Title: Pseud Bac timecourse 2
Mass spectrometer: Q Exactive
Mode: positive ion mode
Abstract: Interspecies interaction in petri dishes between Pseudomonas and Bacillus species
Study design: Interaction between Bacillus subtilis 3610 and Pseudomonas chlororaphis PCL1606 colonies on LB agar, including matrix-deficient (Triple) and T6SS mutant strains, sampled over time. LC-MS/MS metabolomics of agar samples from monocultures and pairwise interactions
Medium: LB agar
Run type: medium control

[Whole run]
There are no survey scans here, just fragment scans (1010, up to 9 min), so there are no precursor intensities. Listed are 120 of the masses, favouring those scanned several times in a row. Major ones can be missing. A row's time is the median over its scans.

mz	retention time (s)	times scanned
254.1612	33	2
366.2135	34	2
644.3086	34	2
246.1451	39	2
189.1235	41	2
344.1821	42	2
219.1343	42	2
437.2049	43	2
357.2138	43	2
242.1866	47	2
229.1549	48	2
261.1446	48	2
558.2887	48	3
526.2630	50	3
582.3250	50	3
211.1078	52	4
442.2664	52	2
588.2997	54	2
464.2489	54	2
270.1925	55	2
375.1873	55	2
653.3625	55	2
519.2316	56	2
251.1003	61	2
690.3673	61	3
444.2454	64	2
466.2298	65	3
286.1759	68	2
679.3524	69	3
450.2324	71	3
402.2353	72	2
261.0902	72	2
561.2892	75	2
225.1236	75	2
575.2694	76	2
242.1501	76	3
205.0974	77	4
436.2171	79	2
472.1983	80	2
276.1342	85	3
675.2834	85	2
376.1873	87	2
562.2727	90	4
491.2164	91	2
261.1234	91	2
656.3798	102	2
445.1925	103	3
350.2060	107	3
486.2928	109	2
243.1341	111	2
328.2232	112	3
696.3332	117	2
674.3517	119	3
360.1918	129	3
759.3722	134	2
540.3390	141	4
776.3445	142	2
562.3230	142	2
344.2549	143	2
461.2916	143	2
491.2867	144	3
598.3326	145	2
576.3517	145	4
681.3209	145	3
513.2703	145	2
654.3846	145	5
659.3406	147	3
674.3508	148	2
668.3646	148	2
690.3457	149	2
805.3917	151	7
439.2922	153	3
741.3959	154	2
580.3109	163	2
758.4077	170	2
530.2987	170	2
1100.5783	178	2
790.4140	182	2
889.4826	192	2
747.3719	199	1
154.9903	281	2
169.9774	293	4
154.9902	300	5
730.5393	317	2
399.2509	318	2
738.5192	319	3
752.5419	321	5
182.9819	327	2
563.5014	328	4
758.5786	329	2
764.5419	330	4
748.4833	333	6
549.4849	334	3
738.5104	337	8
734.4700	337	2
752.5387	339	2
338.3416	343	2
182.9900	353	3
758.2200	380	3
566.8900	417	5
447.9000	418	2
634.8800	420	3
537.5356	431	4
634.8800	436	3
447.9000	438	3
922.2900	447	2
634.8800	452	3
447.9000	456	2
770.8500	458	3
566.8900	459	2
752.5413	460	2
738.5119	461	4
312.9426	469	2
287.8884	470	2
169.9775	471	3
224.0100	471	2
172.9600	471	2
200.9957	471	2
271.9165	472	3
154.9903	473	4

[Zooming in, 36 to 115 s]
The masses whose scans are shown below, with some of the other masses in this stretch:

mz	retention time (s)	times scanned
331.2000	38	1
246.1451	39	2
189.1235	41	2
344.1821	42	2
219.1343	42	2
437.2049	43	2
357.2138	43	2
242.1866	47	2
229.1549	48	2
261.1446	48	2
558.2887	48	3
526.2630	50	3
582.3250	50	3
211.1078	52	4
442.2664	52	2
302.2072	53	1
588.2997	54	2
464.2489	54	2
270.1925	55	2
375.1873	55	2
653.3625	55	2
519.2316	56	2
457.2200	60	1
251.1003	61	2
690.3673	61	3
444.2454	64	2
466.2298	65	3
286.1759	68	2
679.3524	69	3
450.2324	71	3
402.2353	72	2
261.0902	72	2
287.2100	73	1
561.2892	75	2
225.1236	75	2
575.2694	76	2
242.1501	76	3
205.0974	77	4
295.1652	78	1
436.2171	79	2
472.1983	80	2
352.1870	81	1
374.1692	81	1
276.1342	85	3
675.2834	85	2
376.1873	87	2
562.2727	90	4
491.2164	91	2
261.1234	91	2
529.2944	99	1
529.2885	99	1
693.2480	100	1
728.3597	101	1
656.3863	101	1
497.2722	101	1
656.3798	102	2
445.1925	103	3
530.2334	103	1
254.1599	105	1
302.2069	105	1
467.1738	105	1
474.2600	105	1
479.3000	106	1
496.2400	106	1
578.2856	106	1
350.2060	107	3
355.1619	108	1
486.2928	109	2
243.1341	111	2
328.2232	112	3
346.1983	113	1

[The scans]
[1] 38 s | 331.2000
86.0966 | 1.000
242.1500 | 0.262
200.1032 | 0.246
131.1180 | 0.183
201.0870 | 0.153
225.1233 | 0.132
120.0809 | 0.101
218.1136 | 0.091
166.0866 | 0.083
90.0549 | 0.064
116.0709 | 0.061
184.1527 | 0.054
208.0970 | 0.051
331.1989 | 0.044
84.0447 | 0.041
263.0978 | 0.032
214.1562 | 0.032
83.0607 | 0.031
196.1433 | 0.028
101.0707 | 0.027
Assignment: Low-mass fragments fit 166.0866 C9H12NO2+, 131.1180 C6H15N2O+, 120.0809 C8H10N+, 116.0709 C5H10NO2+, 90.0549 C3H8NO2+, 86.0966 C5H12N+. No formula scored well. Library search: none.

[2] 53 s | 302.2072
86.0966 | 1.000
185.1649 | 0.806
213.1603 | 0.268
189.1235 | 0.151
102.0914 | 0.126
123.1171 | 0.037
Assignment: Tentatively Ile-Val-Ala, CCC(C)C(N)C(=O)NC(C(=O)NC(C)C(=O)O)C(C)C or a related isomer (C14H27N3O4, [M+H]+). Estimated probability 0.50.
Peaks:
  86.0966 C5H12N+
  102.0914 C5H12NO+
  185.1649 C10H21N2O+ loss of C4H7NO3
  189.1235 C8H17N2O3+ loss of C6H11NO
  213.1603 C11H21N2O2+ loss of C3H7NO2
Candidates for C14H27N3O4 [M+H]+, with the chance of each:
  0.23 Ile-Val-Ala, CCC(C)C(N)C(=O)NC(C(=O)NC(C)C(=O)O)C(C)C
  0.04 Val-Ile-Ala, CCC(C)C(NC(=O)C(N)C(C)C)C(=O)NC(C)C(=O)O
  0.03 Leu-Val-Ala, CC(C)CC(N)C(=O)NC(C(=O)NC(C)C(=O)O)C(C)C
  0.70 not listed

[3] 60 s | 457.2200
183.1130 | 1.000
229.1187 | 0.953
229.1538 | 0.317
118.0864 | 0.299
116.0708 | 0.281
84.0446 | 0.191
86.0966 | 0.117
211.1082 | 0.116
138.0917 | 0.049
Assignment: Low-mass fragments fit 118.0864 C5H12NO2+, 116.0708 C5H10NO2+, 86.0966 C5H12N+, 84.0446 C4H6NO+. No formula scored well. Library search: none.

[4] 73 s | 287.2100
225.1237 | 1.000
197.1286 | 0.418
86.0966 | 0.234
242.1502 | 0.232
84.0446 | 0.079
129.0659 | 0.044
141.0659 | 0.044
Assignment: Low-mass fragments fit 86.0966 C5H12N+, 84.0446 C4H6NO+. No formula scored well. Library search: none.

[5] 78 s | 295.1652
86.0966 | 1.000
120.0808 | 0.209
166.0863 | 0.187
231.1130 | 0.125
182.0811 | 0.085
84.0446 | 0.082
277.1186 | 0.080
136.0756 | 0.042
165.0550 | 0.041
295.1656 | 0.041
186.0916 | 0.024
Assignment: Tentatively H-Leu-Tyr-OH, CC(C)CC(N)C(=O)NC(Cc1ccc(O)cc1)C(=O)O or a related isomer (C15H22N2O4, [M+H]+). Estimated probability 0.56. Likely class: Carboxylic acids and derivatives.
Peaks:
  84.0446 C4H6NO+
  86.0966 C5H12N+
  120.0808 C8H10N+ loss of C7H13NO4
  136.0756 C8H10NO+ loss of C7H13NO3
  165.0550 C9H9O3+ loss of C6H14N2O
  166.0863 C9H12NO2+ loss of C6H11NO2
  182.0811 C9H12NO3+ loss of C6H11NO
  231.1130 C13H15N2O2+
  295.1656 precursor

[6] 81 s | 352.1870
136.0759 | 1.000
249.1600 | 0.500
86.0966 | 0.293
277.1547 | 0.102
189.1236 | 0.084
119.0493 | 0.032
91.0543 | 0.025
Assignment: Tentatively Tyr-Leu-Gly, CC(C)CC(NC(=O)C(N)Cc1ccc(O)cc1)C(=O)NCC(=O)O or a related isomer (C17H25N3O5, [M+H]+). Estimated probability 0.53.
Peaks:
  86.0966 C5H12N+
  136.0759 C8H10NO+
  189.1236 C8H17N2O3+ loss of C9H9NO2
  249.1600 C14H21N2O2+ loss of C3H5NO3
  277.1547 C15H21N2O3+ loss of C2H5NO2
Candidates for C17H25N3O5 [M+H]+, with the chance of each:
  0.40 Tyr-Leu-Gly, CC(C)CC(NC(=O)C(N)Cc1ccc(O)cc1)C(=O)NCC(=O)O
  0.11 Tyr-Ile-Gly, CCC(C)C(NC(=O)C(N)Cc1ccc(O)cc1)C(=O)NCC(=O)O
  0.49 not listed

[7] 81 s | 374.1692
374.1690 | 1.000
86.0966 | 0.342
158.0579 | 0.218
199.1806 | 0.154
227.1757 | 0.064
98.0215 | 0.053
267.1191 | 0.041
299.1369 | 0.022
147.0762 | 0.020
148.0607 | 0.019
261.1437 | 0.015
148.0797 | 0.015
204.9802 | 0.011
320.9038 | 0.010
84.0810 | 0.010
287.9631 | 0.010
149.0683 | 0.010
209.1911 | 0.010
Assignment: Elutes with scan 6, and the two masses fit one molecule, C17H25N3O5, as [M+H]+ there and [M+Na]+ here. Tentatively Tyr-Leu-Gly, CC(C)CC(NC(=O)C(N)Cc1ccc(O)cc1)C(=O)NCC(=O)O or a related isomer (C17H25N3O5, [M+Na]+). Estimated probability 0.50.
Peaks:
  86.0966 C5H12N+
  98.0215 C2H5NNaO2+
  147.0762 C5H11N2O3+
  148.0607 C5H10NO4+
  158.0579 C8H9NNaO+
  199.1806 C11H23N2O+ loss of C6H2NNaO4
  227.1757 C12H23N2O2+ loss of C5H2NNaO3
  299.1369 C15H20N2NaO3+ loss of C2H5NO2
  374.1690 precursor
Candidates for C17H25N3O5 [M+Na]+, with the chance of each:
  0.10 Tyr-Leu-Gly, CC(C)CC(NC(=O)C(N)Cc1ccc(O)cc1)C(=O)NCC(=O)O
  0.90 not listed

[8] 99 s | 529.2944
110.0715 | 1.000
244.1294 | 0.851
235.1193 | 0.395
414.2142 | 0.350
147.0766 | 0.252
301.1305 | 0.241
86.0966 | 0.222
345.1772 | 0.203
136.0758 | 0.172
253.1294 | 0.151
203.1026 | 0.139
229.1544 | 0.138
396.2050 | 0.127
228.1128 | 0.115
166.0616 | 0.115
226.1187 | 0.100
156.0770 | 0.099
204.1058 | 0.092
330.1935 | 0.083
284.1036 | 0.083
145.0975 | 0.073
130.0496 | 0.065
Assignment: Low-mass fragments fit 156.0770 C6H10N3O2+, 147.0766 C5H11N2O3+, 145.0975 C6H13N2O2+, 136.0758 C8H10NO+, 130.0496 C5H8NO3+, 110.0715 C5H8N3+, 86.0966 C5H12N+. No formula scored well. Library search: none.

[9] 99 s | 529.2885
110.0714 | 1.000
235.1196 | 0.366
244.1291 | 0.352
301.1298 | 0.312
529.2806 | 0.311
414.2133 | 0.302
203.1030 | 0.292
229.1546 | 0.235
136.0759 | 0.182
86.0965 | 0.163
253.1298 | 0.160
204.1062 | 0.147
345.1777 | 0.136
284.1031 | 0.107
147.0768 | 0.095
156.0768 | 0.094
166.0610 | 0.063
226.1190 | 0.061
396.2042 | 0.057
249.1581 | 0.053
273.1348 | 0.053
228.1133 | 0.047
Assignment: Low-mass fragments fit 156.0768 C6H10N3O2+, 147.0768 C5H11N2O3+, 136.0759 C8H10NO+, 110.0714 C5H8N3+, 86.0965 C5H12N+. No formula scored well. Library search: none.

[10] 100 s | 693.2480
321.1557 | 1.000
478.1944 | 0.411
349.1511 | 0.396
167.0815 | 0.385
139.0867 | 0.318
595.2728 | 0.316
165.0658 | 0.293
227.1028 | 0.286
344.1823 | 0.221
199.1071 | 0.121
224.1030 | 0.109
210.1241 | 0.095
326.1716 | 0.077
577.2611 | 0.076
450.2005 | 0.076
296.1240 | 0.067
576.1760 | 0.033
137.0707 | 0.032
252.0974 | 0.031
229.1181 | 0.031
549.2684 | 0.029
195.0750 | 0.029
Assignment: Tentative composition C26H42N6O14P+. Estimated probability 0.55.
Peaks:
  139.0867 C7H11N2O+
  210.1241 C10H16N3O2+
  224.1030 C10H14N3O3+
  296.1240 C13H18N3O5+
  326.1716 C15H24N3O5+
  349.1511 C16H21N4O5+
  450.2005 C18H33N3O8P+
  595.2728 C26H39N6O10+ loss of H3PO4
Candidates for C26H41N6O14P [M+H]+, with the chance of each:
  0.13 CC(NC(=O)C1CCC(=O)N1)C(=O)NC(COP(=O)(O)O)C(=O)N1CCCC1C(=O)NC(CCC(=O)O)C(=O)NC(C(=O)O)C(C)C (in silico)
  0.87 not listed

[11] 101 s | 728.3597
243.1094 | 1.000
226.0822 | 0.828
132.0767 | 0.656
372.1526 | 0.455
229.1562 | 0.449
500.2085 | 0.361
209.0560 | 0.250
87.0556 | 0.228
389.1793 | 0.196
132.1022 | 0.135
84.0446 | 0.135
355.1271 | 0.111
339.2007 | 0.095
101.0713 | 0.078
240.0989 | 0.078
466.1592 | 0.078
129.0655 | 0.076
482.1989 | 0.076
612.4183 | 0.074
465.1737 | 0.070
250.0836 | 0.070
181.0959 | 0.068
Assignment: Likely formula C30H49N9O12 ([M+H]+, ion C30H50N9O12+). Estimated probability 0.77.
Peaks:
  84.0446 C4H6NO+
  87.0556 C3H7N2O+
  101.0713 C4H9N2O+
  129.0655 C5H9N2O2+
  132.0767 C4H10N3O2+
  132.1022 C6H14NO2+
  209.0560 C9H9N2O4+
  226.0822 C9H12N3O4+
  250.0836 C12H8N7+
  339.2007 C15H31O8+
  355.1271 C15H15N8O3+
  465.1737 C19H25N6O8+
  500.2085 C16H32N6O12+•

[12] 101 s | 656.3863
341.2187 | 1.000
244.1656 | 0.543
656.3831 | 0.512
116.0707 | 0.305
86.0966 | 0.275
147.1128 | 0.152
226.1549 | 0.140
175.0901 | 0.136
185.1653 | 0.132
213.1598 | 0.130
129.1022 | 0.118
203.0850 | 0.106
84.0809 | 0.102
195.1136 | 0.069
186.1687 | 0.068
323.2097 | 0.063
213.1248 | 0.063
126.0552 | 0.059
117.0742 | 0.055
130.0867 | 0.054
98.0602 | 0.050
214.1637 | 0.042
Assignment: Low-mass fragments fit 147.1128 C6H15N2O2+, 130.0867 C6H12NO2+, 129.1022 C6H13N2O+, 126.0552 C6H8NO2+, 116.0707 C5H10NO2+, 86.0966 C5H12N+, 84.0809 C5H10N+. Candidate ion formulas, none certain: C31H54N5O10+ 0.26. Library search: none.

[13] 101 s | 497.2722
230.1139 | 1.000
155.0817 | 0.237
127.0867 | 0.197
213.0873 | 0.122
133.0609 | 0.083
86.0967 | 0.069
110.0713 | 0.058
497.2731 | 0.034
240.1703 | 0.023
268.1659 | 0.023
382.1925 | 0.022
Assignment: Tentatively CCC(C)C(NC(=O)C1CCCN1C(=O)CN)C(=O)N1CCCC1C(=O)NC(CC(N)=O)C(=O)O or a related isomer (C22H36N6O7, [M+H]+). Estimated probability 0.52. Likely class: Polypeptides.
Peaks:
  86.0967 C5H12N+
  110.0713 C5H8N3+
  127.0867 C6H11N2O+
  133.0609 C4H9N2O3+
  155.0817 C7H11N2O2+
  213.0873 C9H13N2O4+
  230.1139 C9H16N3O4+
  497.2731 precursor

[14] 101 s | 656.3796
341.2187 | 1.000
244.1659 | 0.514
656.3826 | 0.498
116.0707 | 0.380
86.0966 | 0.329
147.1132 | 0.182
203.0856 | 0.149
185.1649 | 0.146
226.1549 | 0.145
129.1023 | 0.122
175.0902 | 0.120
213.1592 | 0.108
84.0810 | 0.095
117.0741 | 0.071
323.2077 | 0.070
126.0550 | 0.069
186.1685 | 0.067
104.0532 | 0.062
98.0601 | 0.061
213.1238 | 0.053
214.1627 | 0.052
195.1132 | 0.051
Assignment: Tentative composition C30H54N7O7S+. Estimated probability 0.67.
Peaks:
  84.0810 C5H10N+
  86.0966 C5H12N+
  98.0601 C5H8NO+
  104.0532 C4H10NS+
  116.0707 C5H10NO2+
  126.0550 C6H8NO2+
  129.1023 C6H13N2O+
  147.1132 C6H15N2O2+
  175.0902 C7H15N2OS+
  185.1649 C10H21N2O+
  195.1132 C10H15N2O2+
  213.1238 C10H17N2O3+
  213.1592 C11H21N2O2+
  226.1549 C11H20N3O2+
  244.1659 C11H22N3O3+
  341.2187 C16H29N4O4+
  656.3826 precursor

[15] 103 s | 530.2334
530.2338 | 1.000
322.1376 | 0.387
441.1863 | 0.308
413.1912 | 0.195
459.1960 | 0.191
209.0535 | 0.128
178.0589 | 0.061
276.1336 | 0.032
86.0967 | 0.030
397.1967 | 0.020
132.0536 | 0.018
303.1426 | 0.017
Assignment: Likely formula C22H33N7O7 ([M+Na]+, ion C22H33N7NaO7+). Estimated probability 0.90. Likely class: Polypeptides. This ion alone may not settle the call.
Peaks:
  86.0967 C5H12N+
  132.0536 C5H7N3Na+
  178.0589 C6H9N3NaO2+
  209.0535 C7H10N2NaO4+
  322.1376 C13H21N3NaO5+
  413.1912 C18H26N6NaO4+ loss of C4H7NO3
  441.1863 C19H26N6NaO5+ loss of C3H7NO2
  459.1960 C19H28N6NaO6+ loss of C3H5NO
  530.2338 precursor

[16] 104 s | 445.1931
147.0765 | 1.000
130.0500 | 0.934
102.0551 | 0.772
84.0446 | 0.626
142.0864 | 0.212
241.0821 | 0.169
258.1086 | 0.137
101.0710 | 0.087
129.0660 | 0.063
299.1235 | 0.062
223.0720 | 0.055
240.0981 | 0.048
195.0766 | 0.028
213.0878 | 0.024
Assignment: Reads as magnesium adduct ion (MgC16H36NO9Cl+). Estimated probability 0.55.

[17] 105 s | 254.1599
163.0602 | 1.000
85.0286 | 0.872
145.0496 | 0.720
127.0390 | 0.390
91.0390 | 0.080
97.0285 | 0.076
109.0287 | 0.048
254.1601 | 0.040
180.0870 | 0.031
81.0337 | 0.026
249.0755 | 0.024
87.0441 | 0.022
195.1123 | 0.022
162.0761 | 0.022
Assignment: Likely formula C10H20O6 ([M+NH4]+, ion C10H24NO6+). Much of the strong signal is not assigned to this ion.

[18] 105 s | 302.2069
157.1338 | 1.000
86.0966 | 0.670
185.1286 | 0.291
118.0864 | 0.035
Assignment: Tentatively Ala-Ile-Val, CCC(C)C(NC(=O)C(C)N)C(=O)NC(C(=O)O)C(C)C or a related isomer (C14H27N3O4, [M+H]+). Estimated probability 0.59.
Peaks:
  86.0966 C5H12N+
  157.1338 C8H17N2O+ loss of C6H11NO3
  185.1286 C9H17N2O2+ loss of C5H11NO2

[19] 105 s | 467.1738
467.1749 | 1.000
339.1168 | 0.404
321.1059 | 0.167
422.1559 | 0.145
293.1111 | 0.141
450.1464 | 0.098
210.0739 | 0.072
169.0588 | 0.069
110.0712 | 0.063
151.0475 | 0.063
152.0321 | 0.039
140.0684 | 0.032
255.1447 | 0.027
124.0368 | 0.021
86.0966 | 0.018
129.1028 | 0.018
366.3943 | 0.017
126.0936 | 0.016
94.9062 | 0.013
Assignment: Losses from the precursor: NH3 to 450.1464. Low-mass fragments fit 110.0712 C5H8N3+. No formula scored well. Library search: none.

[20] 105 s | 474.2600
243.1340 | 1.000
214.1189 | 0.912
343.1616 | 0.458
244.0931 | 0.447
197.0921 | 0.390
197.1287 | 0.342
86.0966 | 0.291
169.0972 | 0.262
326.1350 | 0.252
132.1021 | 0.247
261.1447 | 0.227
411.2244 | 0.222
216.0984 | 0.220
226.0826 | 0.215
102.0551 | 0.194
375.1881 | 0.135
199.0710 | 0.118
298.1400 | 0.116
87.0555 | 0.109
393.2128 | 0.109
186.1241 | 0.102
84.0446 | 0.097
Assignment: Low-mass fragments fit 169.0972 C8H13N2O2+, 132.1021 C6H14NO2+, 102.0551 C4H8NO2+, 87.0555 C3H7N2O+, 86.0966 C5H12N+, 84.0446 C4H6NO+. No formula scored well. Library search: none.

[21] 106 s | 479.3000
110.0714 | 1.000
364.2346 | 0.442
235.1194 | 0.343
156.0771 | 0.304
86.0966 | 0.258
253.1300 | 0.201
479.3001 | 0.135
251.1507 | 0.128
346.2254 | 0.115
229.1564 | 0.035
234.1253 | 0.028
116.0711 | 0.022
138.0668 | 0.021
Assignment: Low-mass fragments fit 156.0771 C6H10N3O2+, 110.0714 C5H8N3+, 86.0966 C5H12N+. No formula scored well. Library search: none.

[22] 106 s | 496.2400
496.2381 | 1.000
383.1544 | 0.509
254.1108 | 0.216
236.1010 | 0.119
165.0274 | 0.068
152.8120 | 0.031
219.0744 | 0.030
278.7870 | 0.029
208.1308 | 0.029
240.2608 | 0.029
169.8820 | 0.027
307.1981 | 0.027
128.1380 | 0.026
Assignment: Tentative composition C20H35N5NaO8+. This ion alone may not settle the call. Estimated probability 0.63.
Peaks:
  165.0274 C5H6N2NaO3+
  208.1308 C10H19NNaO2+
  219.0744 C9H12N2NaO3+
  236.1010 C9H15N3NaO3+
  254.1108 C9H17N3NaO4+
  307.1981 C12H27N4O5+ loss of C8H8NNaO3
  383.1544 C14H24N4NaO7+ loss of C6H11NO
  496.2381 precursor

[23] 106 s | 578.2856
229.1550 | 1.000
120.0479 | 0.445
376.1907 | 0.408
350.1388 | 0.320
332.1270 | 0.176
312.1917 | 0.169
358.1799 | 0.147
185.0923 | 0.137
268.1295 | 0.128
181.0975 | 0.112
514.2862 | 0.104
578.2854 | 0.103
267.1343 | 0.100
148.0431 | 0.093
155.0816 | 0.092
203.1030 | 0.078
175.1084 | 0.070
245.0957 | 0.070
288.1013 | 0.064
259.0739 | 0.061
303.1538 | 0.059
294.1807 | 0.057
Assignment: Tentative composition C24H44N5O9S+. Estimated probability 0.59.
Peaks:
  120.0479 C4H10NOS+
  148.0431 C5H10NO2S+
  155.0816 C7H11N2O2+
  175.1084 C7H15N2O3+
  181.0975 C9H13N2O2+
  185.0923 C8H13N2O3+
  203.1030 C8H15N2O4+
  229.1550 C11H21N2O3+
  267.1343 C13H19N2O4+
  268.1295 C12H18N3O4+
  294.1807 C15H24N3O3+
  312.1917 C15H26N3O4+
  332.1270 C13H22N3O5S+
  350.1388 C13H24N3O6S+
  358.1799 C16H28N3O4S+
  376.1907 C16H30N3O5S+
  514.2862 C23H40N5O8+ loss of CH4OS
  578.2854 precursor

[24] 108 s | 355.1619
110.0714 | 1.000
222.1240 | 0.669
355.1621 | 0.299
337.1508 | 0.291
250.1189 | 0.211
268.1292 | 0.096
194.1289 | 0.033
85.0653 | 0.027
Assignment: Likely formula C15H22N4O6 ([M+H]+, ion C15H23N4O6+). Estimated probability 0.72.
Peaks:
  110.0714 C5H8N3+
  222.1240 C11H16N3O2+ loss of C4H7NO4
  250.1189 C12H16N3O3+ loss of C3H7NO3
  268.1292 C12H18N3O4+ loss of C3H5NO2
  337.1508 C15H21N4O5+ loss of H2O
  355.1621 precursor

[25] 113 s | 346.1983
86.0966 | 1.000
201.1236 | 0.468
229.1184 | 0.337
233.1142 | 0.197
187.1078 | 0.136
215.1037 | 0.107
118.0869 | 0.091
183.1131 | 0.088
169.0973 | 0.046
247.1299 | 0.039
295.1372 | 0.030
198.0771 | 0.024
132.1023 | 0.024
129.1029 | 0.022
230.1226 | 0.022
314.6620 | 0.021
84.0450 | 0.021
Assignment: Tentatively Leu-Asp-Val, CC(C)CC(N)C(=O)NC(CC(=O)O)C(=O)NC(C(=O)O)C(C)C or a related isomer (C15H27N3O6, [M+H]+). Estimated probability 0.51.
Peaks:
  86.0966 C5H12N+
  118.0869 C5H12NO2+
  169.0973 C8H13N2O2+ loss of C7H15NO4
  183.1131 C9H15N2O2+ loss of C6H13NO4
  187.1078 C8H15N2O3+ loss of C7H13NO3
  201.1236 C9H17N2O3+ loss of C6H11NO3
  215.1037 C9H15N2O4+ loss of C6H13NO2
  229.1184 C10H17N2O4+ loss of C5H11NO2
  233.1142 C9H17N2O5+ loss of C6H11NO
Candidates for C15H27N3O6 [M+H]+, with the chance of each:
  0.22 Leu-Asp-Val, CC(C)CC(N)C(=O)NC(CC(=O)O)C(=O)NC(C(=O)O)C(C)C
  0.04 Ile-Asp-Val, CCC(C)C(N)C(=O)NC(CC(=O)O)C(=O)NC(C(=O)O)C(C)C
  0.74 not listed

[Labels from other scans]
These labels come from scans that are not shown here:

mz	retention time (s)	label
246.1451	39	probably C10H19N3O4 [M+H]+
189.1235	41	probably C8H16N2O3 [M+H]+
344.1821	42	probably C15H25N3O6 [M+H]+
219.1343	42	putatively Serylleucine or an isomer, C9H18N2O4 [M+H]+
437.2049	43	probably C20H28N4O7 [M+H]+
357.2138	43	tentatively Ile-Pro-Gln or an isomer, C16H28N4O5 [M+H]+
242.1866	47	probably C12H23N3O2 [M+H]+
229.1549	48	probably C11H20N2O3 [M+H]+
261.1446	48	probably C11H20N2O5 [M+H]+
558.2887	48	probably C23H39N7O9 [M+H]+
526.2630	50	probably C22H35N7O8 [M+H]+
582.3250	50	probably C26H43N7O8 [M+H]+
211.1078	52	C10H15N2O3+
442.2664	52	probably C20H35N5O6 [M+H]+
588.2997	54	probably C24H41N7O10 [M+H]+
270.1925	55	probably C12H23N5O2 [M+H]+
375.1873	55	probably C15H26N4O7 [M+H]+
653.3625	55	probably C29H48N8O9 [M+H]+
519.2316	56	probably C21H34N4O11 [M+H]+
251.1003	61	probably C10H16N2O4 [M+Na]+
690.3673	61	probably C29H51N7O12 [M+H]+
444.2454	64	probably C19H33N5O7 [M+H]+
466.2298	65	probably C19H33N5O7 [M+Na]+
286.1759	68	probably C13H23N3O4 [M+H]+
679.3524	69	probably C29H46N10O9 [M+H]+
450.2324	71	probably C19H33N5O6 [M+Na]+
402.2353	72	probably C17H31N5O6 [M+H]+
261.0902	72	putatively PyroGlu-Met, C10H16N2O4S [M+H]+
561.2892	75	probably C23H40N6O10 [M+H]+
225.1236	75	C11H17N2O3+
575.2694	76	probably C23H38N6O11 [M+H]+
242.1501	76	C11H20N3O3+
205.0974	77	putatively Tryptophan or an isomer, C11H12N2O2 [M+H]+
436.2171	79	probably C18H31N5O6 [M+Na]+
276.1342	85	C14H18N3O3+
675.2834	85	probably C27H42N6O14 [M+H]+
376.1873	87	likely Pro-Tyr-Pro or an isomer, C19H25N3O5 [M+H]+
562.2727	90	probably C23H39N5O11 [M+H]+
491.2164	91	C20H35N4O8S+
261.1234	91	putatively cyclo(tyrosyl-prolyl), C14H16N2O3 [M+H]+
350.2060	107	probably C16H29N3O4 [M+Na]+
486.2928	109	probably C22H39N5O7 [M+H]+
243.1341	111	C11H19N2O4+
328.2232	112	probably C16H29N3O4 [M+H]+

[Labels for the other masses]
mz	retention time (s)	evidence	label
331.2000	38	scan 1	no label
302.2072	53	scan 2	tentatively Ile-Val-Ala or an isomer, C14H27N3O4 [M+H]+
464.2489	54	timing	probably [M+Na]+ of the molecule that gives 442.2664 (C20H35N5O6)
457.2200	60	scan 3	no label
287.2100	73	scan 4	no label
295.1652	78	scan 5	tentatively H-Leu-Tyr-OH or an isomer, C15H22N2O4 [M+H]+
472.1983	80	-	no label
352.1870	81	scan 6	tentatively Tyr-Leu-Gly or an isomer, C17H25N3O5 [M+H]+
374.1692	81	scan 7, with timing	probably [M+Na]+ of the molecule that gives 352.1870 (tentatively Tyr-Leu-Gly or an isomer)
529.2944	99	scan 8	no label
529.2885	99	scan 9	no label
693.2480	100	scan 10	tentatively C26H42N6O14P+
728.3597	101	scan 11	probably C30H49N9O12 [M+H]+
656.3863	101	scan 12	no label
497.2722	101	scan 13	tentatively CCC(C)C(NC(=O)C1CCCN1C(=O)CN)C(=O)N1CCCC1C(=O)NC(CC(N)=O)C(=O)O or an isomer, C22H36N6O7 [M+H]+
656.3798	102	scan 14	tentatively C30H54N7O7S+
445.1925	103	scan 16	probably a magnesium adduct ion
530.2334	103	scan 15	probably C22H33N7O7 [M+Na]+
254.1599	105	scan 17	probably C10H20O6 [M+NH4]+ (the spectrum may be mixed)
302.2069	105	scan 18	tentatively Ala-Ile-Val or an isomer, C14H27N3O4 [M+H]+
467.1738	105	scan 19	no label
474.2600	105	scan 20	no label
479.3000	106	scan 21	no label
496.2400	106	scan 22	tentatively C20H35N5NaO8+
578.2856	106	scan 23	tentatively C24H44N5O9S+
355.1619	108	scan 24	probably C15H22N4O6 [M+H]+
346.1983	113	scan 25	tentatively Leu-Asp-Val or an isomer, C15H27N3O6 [M+H]+

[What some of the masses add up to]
- At 52 s, 2 masses probably come from one molecule, C20H35N5O6: 442.2664 [M+H]+ and 464.2489 [M+Na]+.
- At 81 s, 2 masses probably come from one molecule, tentatively Tyr-Leu-Gly or an isomer (C17H25N3O5): 352.1870 [M+H]+ and 374.1692 [M+Na]+.